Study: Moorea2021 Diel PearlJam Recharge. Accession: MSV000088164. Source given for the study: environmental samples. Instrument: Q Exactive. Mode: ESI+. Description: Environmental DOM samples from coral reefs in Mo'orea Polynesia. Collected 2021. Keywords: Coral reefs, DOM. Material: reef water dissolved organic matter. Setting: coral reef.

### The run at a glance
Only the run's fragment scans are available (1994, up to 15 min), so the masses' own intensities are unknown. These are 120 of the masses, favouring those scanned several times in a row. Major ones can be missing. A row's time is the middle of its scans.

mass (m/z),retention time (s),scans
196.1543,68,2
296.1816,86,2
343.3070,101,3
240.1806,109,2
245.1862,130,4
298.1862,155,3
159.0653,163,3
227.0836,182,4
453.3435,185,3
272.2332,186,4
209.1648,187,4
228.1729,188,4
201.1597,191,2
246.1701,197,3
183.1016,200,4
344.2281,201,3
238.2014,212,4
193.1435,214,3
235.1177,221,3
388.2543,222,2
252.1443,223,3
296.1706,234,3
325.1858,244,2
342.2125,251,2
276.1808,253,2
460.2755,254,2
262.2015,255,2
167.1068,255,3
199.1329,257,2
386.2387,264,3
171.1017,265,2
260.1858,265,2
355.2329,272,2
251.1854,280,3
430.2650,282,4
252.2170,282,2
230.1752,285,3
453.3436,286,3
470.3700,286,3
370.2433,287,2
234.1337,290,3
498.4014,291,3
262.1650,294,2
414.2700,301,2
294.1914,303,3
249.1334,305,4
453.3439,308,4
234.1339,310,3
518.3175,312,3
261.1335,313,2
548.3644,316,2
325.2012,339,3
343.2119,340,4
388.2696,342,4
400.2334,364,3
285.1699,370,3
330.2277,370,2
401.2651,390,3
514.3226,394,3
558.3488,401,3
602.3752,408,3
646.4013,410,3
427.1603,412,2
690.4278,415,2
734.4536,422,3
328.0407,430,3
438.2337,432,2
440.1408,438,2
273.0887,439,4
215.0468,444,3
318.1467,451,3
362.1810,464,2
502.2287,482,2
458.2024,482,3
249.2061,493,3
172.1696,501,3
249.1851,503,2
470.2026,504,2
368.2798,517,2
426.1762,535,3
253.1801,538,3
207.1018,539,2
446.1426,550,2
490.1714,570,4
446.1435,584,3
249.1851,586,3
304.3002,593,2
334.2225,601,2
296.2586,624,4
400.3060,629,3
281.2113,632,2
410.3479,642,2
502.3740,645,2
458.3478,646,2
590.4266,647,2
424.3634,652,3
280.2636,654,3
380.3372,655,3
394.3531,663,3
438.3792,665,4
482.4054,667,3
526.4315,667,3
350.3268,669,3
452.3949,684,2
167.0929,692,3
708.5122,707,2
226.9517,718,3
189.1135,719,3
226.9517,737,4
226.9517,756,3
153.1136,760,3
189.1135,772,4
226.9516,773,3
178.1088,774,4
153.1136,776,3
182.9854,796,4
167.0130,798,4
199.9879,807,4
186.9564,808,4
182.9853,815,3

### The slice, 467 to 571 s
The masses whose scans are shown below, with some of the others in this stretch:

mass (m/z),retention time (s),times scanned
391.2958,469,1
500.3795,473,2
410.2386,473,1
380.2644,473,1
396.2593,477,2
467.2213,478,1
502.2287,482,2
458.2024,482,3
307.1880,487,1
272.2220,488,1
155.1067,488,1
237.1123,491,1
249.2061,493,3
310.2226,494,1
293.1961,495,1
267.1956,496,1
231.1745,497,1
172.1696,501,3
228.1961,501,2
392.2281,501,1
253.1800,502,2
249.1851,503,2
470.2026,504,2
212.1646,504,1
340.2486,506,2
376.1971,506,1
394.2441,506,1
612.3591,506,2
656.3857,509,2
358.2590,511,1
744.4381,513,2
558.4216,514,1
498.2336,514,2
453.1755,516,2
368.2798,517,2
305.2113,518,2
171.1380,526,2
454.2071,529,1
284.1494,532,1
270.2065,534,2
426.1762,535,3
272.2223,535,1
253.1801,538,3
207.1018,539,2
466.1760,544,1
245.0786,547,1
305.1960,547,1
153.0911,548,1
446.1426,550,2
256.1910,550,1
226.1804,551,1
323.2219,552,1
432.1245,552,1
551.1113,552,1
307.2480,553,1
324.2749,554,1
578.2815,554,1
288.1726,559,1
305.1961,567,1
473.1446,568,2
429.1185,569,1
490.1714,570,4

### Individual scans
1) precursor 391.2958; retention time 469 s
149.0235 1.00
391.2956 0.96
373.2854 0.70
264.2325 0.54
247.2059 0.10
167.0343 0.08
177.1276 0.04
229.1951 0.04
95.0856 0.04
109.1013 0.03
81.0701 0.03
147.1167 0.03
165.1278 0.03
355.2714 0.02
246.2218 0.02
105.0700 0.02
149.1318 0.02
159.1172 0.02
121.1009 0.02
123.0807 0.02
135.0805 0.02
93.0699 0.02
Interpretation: The ion is C23H39N2O3+. (p = 0.91).
Peak assignments: 391.2956 C23H39N2O3+ precursor | 373.2854 C23H37N2O2+ (H2O lost) | 264.2325 C17H30NO+ (C6H9NO2 lost) | 247.2059 C17H27O+ (C6H12N2O2 lost) | 229.1951 C17H25+ (C6H14N2O3 lost) | 177.1276 C12H17O+ | 149.0235 C8H5O3+

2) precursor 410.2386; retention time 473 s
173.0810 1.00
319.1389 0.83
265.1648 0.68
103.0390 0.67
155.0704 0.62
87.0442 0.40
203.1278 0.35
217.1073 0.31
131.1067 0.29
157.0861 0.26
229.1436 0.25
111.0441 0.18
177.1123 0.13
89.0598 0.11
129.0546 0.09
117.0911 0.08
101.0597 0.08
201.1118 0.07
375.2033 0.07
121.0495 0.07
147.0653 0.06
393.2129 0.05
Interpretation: Likely formula C18H32O9 ([M+NH4]+, ion C18H36NO9+). (p = 0.99). Likely class: Carboxylic acids and derivatives.
Peak assignments: 393.2129 C18H33O9+ (NH3 lost) | 265.1648 C12H25O6+ (C6H11NO3 lost) | 229.1436 C12H21O4+ (C6H15NO5 lost) | 217.1073 C10H17O5+ (C8H19NO4 lost) | 203.1278 C10H19O4+ | 201.1118 C10H17O4+ | 177.1123 C8H17O4+ | 173.0810 C8H13O4+ | 157.0861 C8H13O3+ | 155.0704 C8H11O3+ | 147.0653 C6H11O4+ | 131.1067 C7H15O2+ | 129.0546 C6H9O3+ | 121.0495 C4H9O4+ | 117.0911 C6H13O2+ | 111.0441 C6H7O2+ | 103.0390 C4H7O3+ | 101.0597 C5H9O2+ | 89.0598 C4H9O2+ | 87.0442 C4H7O2+

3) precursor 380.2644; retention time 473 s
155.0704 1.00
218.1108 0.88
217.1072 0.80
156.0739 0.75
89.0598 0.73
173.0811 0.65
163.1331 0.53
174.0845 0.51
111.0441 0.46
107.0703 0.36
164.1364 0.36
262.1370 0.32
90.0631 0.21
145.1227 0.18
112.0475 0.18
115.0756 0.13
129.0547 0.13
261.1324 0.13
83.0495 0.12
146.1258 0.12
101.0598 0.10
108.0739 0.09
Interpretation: Likely formula C18H34O7 ([M+NH4]+, ion C18H38NO7+). (p = 0.97).
Peak assignments: 173.0811 C8H13O4+ | 163.1331 C8H19O3+ | 155.0704 C8H11O3+ | 145.1227 C8H17O2+ | 129.0547 C6H9O3+ | 115.0756 C6H11O2+ | 111.0441 C6H7O2+ | 107.0703 C4H11O3+ | 101.0598 C5H9O2+ | 89.0598 C4H9O2+ | 83.0495 C5H7O+

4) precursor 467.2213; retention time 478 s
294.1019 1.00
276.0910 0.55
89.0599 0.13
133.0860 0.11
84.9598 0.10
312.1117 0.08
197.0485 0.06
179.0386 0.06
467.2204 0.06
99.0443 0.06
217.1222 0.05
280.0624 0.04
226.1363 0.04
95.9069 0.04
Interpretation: Small ions: 133.0860 C6H13O3+, 99.0443 C5H7O2+, 89.0599 C4H9O2+.

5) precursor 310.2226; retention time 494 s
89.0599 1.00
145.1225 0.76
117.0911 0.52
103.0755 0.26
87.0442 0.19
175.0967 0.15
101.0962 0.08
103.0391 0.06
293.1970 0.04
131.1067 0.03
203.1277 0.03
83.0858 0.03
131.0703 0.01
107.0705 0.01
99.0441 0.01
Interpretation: Likely formula C14H28O6 ([M+NH4]+, ion C14H32NO6+). (p = 0.95).
Chance of each structure for C14H28O6 [M+NH4]+: CCCCOCCOCCOCC(=O)OCCOCC (in silico) (0.08) | ethyl 2-[2-[2-(2-butoxyethoxy)ethoxy]ethoxy]acetate, CCCCOCCOCCOCCOCC(=O)OCC (0.05) | other (0.87)
Peak assignments: 293.1970 C14H29O6+ (NH3 lost) | 145.1225 C8H17O2+ (C6H15NO4 lost) | 117.0911 C6H13O2+ (C8H19NO4 lost) | 103.0755 C5H11O2+ | 103.0391 C4H7O3+ | 101.0962 C6H13O+ | 89.0599 C4H9O2+ | 87.0442 C4H7O2+

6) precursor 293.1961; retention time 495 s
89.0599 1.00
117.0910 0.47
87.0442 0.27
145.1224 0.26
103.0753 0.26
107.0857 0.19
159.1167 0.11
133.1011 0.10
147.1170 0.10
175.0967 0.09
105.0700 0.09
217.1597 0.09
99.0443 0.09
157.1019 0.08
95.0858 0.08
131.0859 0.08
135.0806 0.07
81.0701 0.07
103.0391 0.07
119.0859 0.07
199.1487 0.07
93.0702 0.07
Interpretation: Elutes with scan 5, and the two masses fit one molecule, C14H28O6, as [M+NH4]+ there and [M+H]+ here. So this ion is probably C14H29O6+.
Peak assignments: 175.0967 C8H15O4+ (C6H14O2 lost) | 159.1167 C12H15+ | 157.1019 C12H13+ | 147.1170 C11H15+ | 145.1224 C8H17O2+ (C6H12O4 lost) | 135.0806 C9H11O+ | 133.1011 C10H13+ | 131.0859 C10H11+ | 119.0859 C9H11+ | 117.0910 C6H13O2+ (C8H16O4 lost) | 107.0857 C8H11+ | 105.0700 C8H9+ | 103.0753 C5H11O2+ (C9H18O4 lost) | 103.0391 C4H7O3+ (C10H22O3 lost) | 99.0443 C5H7O2+ | 95.0858 C7H11+ | 93.0702 C7H9+ | 89.0599 C4H9O2+ | 87.0442 C4H7O2+ | 81.0701 C6H9+

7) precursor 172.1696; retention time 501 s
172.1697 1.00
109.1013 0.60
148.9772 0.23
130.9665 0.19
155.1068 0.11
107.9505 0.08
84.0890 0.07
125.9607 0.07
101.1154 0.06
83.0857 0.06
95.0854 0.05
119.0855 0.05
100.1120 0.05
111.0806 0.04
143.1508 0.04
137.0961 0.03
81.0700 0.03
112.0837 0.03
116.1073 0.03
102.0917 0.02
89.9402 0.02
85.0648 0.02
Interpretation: The ion is C10H22NO+.

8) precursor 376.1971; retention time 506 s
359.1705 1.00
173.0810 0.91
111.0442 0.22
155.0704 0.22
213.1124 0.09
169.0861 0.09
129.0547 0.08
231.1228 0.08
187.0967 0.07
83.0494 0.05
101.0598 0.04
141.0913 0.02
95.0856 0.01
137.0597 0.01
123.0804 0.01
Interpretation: Likely formula C17H26O8 ([M+NH4]+, ion C17H30NO8+). (p = 0.99).
Peak assignments: 359.1705 C17H27O8+ (NH3 lost) | 231.1228 C11H19O5+ (C6H11NO3 lost) | 213.1124 C11H17O4+ (C6H13NO4 lost) | 187.0967 C9H15O4+ (C8H15NO4 lost) | 173.0810 C8H13O4+ | 169.0861 C9H13O3+ | 155.0704 C8H11O3+ | 129.0547 C6H9O3+ | 111.0442 C6H7O2+ | 101.0598 C5H9O2+ | 83.0494 C5H7O+

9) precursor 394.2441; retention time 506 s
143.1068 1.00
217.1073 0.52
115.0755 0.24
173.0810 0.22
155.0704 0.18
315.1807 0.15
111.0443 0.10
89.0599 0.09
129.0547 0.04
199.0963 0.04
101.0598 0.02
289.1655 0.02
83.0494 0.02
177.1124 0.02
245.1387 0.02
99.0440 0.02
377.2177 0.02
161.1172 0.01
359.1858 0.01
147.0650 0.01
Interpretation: Likely formula C18H32O8 ([M+NH4]+, ion C18H36NO8+). (p = 0.95).
Peak assignments: 315.1807 C16H27O6+ | 217.1073 C10H17O5+ (C8H19NO3 lost) | 173.0810 C8H13O4+ | 155.0704 C8H11O3+ | 143.1068 C8H15O2+ | 129.0547 C6H9O3+ | 115.0755 C6H11O2+ | 111.0443 C6H7O2+ | 89.0599 C4H9O2+

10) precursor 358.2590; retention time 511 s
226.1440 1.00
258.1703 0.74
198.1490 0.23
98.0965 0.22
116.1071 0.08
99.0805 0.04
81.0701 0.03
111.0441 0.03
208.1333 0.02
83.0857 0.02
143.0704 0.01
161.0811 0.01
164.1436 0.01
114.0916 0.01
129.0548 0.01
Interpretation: Tentative composition C19H36NO5+. (p = 0.71).
Peak assignments: 258.1703 C13H24NO4+ (C6H12O lost) | 226.1440 C12H20NO3+ (C7H16O2 lost) | 198.1490 C11H20NO2+ (C8H16O3 lost) | 116.1071 C6H14NO+ | 99.0805 C6H11O+ | 98.0965 C6H12N+

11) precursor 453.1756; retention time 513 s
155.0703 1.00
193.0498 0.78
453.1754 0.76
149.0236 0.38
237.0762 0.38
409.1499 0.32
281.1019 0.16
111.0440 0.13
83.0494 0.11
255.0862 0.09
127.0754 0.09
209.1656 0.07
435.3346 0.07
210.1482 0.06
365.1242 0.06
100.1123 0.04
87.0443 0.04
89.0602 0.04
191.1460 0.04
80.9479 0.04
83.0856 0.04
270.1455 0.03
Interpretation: Tentatively O=C1CCCCC(=O)OCCOCCOC(=O)c2cccc(c2)C(=O)OCCOCCO1 or a related isomer (C22H28O10, [M+H]+). (p = 0.51). Likely class: Carboxylic acids and derivatives.
Peak assignments: 453.1754 C22H29O10+ precursor | 409.1499 C20H25O9+ (C2H4O lost) | 365.1242 C18H21O8+ (C4H8O2 lost) | 281.1019 C14H17O6+ (C8H12O4 lost) | 255.0862 C12H15O6+ (C10H14O4 lost) | 237.0762 C12H13O5+ | 193.0498 C10H9O4+ | 155.0703 C8H11O3+ | 149.0236 C8H5O3+ | 127.0754 C7H11O2+ | 111.0440 C6H7O2+ | 83.0494 C5H7O+

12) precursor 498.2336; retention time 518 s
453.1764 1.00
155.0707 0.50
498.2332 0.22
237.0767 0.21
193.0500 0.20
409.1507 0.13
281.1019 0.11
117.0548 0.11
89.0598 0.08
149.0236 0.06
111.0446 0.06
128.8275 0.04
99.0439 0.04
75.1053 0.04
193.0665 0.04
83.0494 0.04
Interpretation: Tentative composition C24H36NO10+. The call may need more than this one scan. (p = 0.65).
Peak assignments: 498.2332 C24H36NO10+ precursor | 453.1764 C22H29O10+ (C2H7N lost) | 409.1507 C20H25O9+ (C4H11NO lost) | 281.1019 C14H17O6+ | 237.0767 C12H13O5+ | 193.0500 C10H9O4+ | 155.0707 C8H11O3+ | 149.0236 C8H5O3+ | 117.0548 C5H9O3+ | 111.0446 C6H7O2+ | 89.0598 C4H9O2+

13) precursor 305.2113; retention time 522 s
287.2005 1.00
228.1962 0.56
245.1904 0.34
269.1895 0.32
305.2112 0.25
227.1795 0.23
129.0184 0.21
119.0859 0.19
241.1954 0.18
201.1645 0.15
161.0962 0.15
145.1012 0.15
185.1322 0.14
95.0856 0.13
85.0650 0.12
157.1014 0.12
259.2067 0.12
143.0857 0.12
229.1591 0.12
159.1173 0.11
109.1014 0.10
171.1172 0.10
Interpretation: Likely formula C19H28O3 ([M+H]+, ion C19H29O3+). (p = 0.76).
Peak assignments: 305.2112 C19H29O3+ precursor | 287.2005 C19H27O2+ (H2O lost) | 269.1895 C19H25O+ (2 H2O lost) | 259.2067 C18H27O+ (CH2O2 lost) | 245.1904 C17H25O+ (C2H4O2 lost) | 241.1954 C18H25+ (CH2O2 + H2O lost) | 229.1591 C16H21O+ (C3H8O2 lost) | 227.1795 C17H23+ (C2H6O3 lost) | 201.1645 C15H21+ (C4H8O3 lost) | 185.1322 C14H17+ (C5H12O3 lost) | 171.1172 C13H15+ (C6H14O3 lost) | 161.0962 C11H13O+ (C8H16O2 lost) | 159.1173 C12H15+ (C7H14O3 lost) | 157.1014 C12H13+ (C7H16O3 lost) | 145.1012 C11H13+ (C8H16O3 lost) | 143.0857 C11H11+ (C8H18O3 lost) | 119.0859 C9H11+ (C10H18O3 lost) | 109.1014 C8H13+ (C11H16O3 lost) | 95.0856 C7H11+ | 85.0650 C5H9O+

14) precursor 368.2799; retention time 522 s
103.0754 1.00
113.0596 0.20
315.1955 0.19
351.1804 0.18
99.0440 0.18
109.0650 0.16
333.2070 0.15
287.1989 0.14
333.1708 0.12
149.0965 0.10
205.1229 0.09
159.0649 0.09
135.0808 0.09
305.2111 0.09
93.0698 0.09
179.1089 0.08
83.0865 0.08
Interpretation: Tentative composition C21H38NO4+. (p = 0.78).
Peak assignments: 305.2111 C19H29O3+ | 159.0649 C7H11O4+ | 149.0965 C10H13O+ | 135.0808 C9H11O+ | 113.0596 C6H9O2+ | 109.0650 C7H9O+ | 103.0754 C5H11O2+ | 99.0440 C5H7O2+ | 93.0698 C7H9+ | 83.0865 C6H11+

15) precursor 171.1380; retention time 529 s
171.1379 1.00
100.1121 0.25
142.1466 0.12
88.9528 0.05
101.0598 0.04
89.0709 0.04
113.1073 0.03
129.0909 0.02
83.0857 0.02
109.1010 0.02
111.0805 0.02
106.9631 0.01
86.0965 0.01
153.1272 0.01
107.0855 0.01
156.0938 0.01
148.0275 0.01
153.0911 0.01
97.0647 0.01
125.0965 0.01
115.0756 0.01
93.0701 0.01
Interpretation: Likely formula C10H18O2 ([M+H]+, ion C10H19O2+).

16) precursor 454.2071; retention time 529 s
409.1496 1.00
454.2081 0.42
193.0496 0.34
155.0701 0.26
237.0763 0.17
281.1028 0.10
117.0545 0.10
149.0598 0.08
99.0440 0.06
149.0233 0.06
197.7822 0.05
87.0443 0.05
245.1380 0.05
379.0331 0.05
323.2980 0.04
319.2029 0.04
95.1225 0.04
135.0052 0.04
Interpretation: Losses from the precursor: C2H7N to 409.1496. Tentative formulas, best first: C22H32NO9+, score 0.63. Under C22H32NO9+: fragments: 409.1496 C20H25O9+, 281.1028 C14H17O6+, 245.1380 C12H21O5+, 237.0763 C12H13O5+, 193.0496 C10H9O4+, 155.0701 C8H11O3+, 149.0598 C9H9O2+, 149.0233 C8H5O3+, 117.0545 C5H9O3+, 99.0440 C5H7O2+, 87.0443 C4H7O2+.

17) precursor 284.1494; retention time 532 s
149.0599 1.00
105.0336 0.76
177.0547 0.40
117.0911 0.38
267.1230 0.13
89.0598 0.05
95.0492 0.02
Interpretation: The ion is C14H22NO5+. (p = 1.00).
Peak assignments: 267.1230 C14H19O5+ (NH3 lost) | 149.0599 C9H9O2+ (C5H13NO3 lost) | 117.0911 C6H13O2+ (C8H9NO3 lost) | 105.0336 C7H5O+ (C7H17NO4 lost) | 89.0598 C4H9O2+ (C10H13NO3 lost)

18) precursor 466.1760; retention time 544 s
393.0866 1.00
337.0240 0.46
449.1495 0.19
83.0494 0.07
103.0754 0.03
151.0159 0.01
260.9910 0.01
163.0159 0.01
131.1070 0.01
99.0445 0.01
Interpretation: Losses from the precursor: NH3 to 449.1495. Small ions: 83.0494 C5H7O+.

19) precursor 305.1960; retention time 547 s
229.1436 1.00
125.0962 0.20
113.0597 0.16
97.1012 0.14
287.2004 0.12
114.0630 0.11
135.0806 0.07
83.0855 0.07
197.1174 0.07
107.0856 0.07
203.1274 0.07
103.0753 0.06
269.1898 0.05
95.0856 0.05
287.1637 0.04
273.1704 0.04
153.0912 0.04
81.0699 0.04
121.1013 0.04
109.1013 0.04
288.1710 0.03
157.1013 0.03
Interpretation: Tentatively bis(2-methoxyethyl) nonanedioate, COCCOC(=O)CCCCCCCC(=O)OCCOC or a related isomer (C15H28O6, [M+H]+). (p = 0.52).
Chance of each structure for C15H28O6 [M+H]+: bis(2-methoxyethyl) nonanedioate, COCCOC(=O)CCCCCCCC(=O)OCCOC (0.27) | COCCOCCOC(=O)CCCCCCCCC(=O)O (in silico) (0.04) | other (0.69)
Peak assignments: 273.1704 C14H25O5+ (CH4O lost) | 229.1436 C12H21O4+ (C3H8O2 lost) | 203.1274 C10H19O4+ (C5H10O2 lost) | 135.0806 C9H11O+ | 125.0962 C8H13O+ (C7H16O5 lost) | 113.0597 C6H9O2+ (C9H20O4 lost) | 107.0856 C8H11+ | 103.0753 C5H11O2+ | 97.1012 C7H13+ | 95.0856 C7H11+ | 83.0855 C6H11+

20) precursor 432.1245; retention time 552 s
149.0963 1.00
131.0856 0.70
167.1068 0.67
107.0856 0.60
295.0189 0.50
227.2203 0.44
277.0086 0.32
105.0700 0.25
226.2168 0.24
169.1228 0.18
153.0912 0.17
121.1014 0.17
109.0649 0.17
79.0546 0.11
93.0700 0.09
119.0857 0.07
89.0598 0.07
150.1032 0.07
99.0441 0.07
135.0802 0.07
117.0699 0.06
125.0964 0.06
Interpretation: Small ions: 169.1228 C10H17O2+, 167.1068 C10H15O2+, 153.0912 C9H13O2+, 150.1032 C8H12N3+, 149.0963 C10H13O+, 135.0802 C9H11O+, 131.0856 C10H11+, 125.0964 C8H13O+, 121.1014 C9H13+, 119.0857 C9H11+, 117.0699 C9H9+, 109.0649 C7H9O+, 107.0856 C8H11+, 105.0700 C8H9+, 99.0441 C5H7O2+, 93.0700 C7H9+, 89.0598 C4H9O2+, 79.0546 C6H7+.

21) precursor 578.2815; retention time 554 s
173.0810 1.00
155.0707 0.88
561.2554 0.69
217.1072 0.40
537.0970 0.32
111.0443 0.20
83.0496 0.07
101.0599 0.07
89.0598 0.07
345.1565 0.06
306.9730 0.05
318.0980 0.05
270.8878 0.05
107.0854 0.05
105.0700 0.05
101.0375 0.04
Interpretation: Likely formula C26H40O13 ([M+NH4]+, ion C26H44NO13+). (p = 0.94). Likely class: Carboxylic acids and derivatives.
Peak assignments: 561.2554 C26H41O13+ (NH3 lost) | 217.1072 C10H17O5+ | 173.0810 C8H13O4+ | 155.0707 C8H11O3+ | 111.0443 C6H7O2+ | 107.0854 C8H11+ | 105.0700 C8H9+ | 101.0599 C5H9O2+ | 89.0598 C4H9O2+ | 83.0496 C5H7O+

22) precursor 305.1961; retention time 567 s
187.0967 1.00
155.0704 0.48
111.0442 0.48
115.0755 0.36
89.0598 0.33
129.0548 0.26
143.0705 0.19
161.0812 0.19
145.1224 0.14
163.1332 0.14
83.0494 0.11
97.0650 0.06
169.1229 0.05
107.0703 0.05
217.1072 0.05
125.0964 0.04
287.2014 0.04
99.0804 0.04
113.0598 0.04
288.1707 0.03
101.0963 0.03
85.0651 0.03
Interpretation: Likely formula C15H28O6 ([M+H]+, ion C15H29O6+). (p = 0.99). Likely class: Fatty Acyls.
Peak assignments: 217.1072 C10H17O5+ (C5H12O lost) | 187.0967 C9H15O4+ (C6H14O2 lost) | 169.1229 C10H17O2+ (C5H12O4 lost) | 163.1332 C8H19O3+ (C7H10O3 lost) | 161.0812 C7H13O4+ (C8H16O2 lost) | 155.0704 C8H11O3+ | 145.1224 C8H17O2+ (C7H12O4 lost) | 143.0705 C7H11O3+ (C8H18O3 lost) | 129.0548 C6H9O3+ (C9H20O3 lost) | 125.0964 C8H13O+ (C7H16O5 lost) | 115.0755 C6H11O2+ (C9H18O4 lost) | 111.0442 C6H7O2+ | 107.0703 C4H11O3+ (C11H18O3 lost) | 97.0650 C6H9O+ | 89.0598 C4H9O2+ | 83.0494 C5H7O+

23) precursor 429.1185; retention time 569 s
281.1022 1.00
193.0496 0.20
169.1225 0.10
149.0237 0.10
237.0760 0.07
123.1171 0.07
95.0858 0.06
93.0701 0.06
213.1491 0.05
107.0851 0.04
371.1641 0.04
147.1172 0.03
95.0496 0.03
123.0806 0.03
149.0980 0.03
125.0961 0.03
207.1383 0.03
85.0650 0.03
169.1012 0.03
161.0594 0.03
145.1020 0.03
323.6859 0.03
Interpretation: Tentative composition C22H21O9+. (p = 0.81).
Peak assignments: 281.1022 C14H17O6+ (C8H4O3 lost) | 237.0760 C12H13O5+ (C10H8O4 lost) | 193.0496 C10H9O4+ | 149.0237 C8H5O3+ | 95.0858 C7H11+ | 93.0701 C7H9+

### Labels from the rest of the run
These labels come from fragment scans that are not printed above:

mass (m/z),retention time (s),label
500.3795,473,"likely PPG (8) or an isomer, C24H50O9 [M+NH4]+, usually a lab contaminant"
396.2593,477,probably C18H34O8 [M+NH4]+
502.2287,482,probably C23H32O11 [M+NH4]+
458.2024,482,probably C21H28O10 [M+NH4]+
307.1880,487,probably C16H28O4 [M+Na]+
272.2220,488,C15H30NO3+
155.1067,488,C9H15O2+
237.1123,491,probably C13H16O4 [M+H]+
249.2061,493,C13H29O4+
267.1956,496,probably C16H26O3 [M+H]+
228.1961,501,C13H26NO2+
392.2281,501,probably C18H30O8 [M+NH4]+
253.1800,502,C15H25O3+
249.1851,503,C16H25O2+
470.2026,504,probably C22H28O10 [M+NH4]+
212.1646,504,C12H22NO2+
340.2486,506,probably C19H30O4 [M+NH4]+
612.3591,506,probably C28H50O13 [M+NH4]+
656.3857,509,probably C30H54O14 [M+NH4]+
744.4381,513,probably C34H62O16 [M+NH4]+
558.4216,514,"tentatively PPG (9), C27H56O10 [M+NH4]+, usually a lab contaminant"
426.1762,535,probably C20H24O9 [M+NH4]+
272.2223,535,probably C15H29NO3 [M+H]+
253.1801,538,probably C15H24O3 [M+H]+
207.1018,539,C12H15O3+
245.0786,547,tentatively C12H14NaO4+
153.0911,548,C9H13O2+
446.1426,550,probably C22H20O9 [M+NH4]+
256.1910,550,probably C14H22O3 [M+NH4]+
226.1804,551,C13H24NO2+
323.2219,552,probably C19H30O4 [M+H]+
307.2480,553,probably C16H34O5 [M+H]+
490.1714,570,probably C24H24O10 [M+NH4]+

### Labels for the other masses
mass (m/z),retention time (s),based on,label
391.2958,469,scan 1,C23H39N2O3+
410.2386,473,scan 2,probably C18H32O9 [M+NH4]+
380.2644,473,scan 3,probably C18H34O7 [M+NH4]+
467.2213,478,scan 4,unlabelled
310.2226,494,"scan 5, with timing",probably [M+NH4]+ of the molecule that gives 293.1961 (C14H28O6)
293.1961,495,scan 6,probably C14H28O6 [M+H]+
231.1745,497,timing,probably [M+H-2H2O]+ of the molecule that gives 267.1956 (C16H26O3)
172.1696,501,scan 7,probably C10H22NO+
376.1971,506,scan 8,probably C17H26O8 [M+NH4]+
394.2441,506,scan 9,probably C18H32O8 [M+NH4]+
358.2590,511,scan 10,tentatively C19H36NO5+
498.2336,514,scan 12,tentatively C24H36NO10+
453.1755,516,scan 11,"tentatively O=C1CCCCC(=O)OCCOCCOC(=O)c2cccc(c2)C(=O)OCCOCCO1 or an isomer, C22H28O10 [M+H]+, usually a lab contaminant"
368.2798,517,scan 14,tentatively C21H38NO4+
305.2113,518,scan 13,probably C19H28O3 [M+H]+
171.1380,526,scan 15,probably C10H18O2 [M+H]+
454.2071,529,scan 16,unlabelled
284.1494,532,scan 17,C14H22NO5+
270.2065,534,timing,probably [M+NH4]+ of the molecule that gives 253.1801 (C15H24O3)
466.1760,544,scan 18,unlabelled
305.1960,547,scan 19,"tentatively bis(2-methoxyethyl) nonanedioate or an isomer, C15H28O6 [M+H]+"
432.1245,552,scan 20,unlabelled
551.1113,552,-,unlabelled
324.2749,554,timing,probably [M+NH4]+ of the molecule that gives 307.2480 (C16H34O5)
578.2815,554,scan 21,probably C26H40O13 [M+NH4]+
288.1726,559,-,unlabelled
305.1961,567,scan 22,probably C15H28O6 [M+H]+
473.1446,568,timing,probably [M+H]+ of the molecule that gives 490.1714 (C24H24O10)
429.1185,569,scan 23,tentatively C22H21O9+

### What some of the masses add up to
- At 495 s, 2 masses probably come from one molecule, C14H28O6: 293.1961 [M+H]+ and 310.2226 [M+NH4]+.
- At 496 s, 2 masses probably come from one molecule, C16H26O3: 267.1956 [M+H]+ and 231.1745 [M+H-2H2O]+.
- At 538 s, 2 masses probably come from one molecule, C15H24O3: 253.1801 [M+H]+ and 270.2065 [M+NH4]+.
- At 553 s, 2 masses probably come from one molecule, C16H34O5: 307.2480 [M+H]+ and 324.2749 [M+NH4]+.
- At 570 s, 2 masses probably come from one molecule, C24H24O10: 490.1714 [M+NH4]+ and 473.1446 [M+H]+.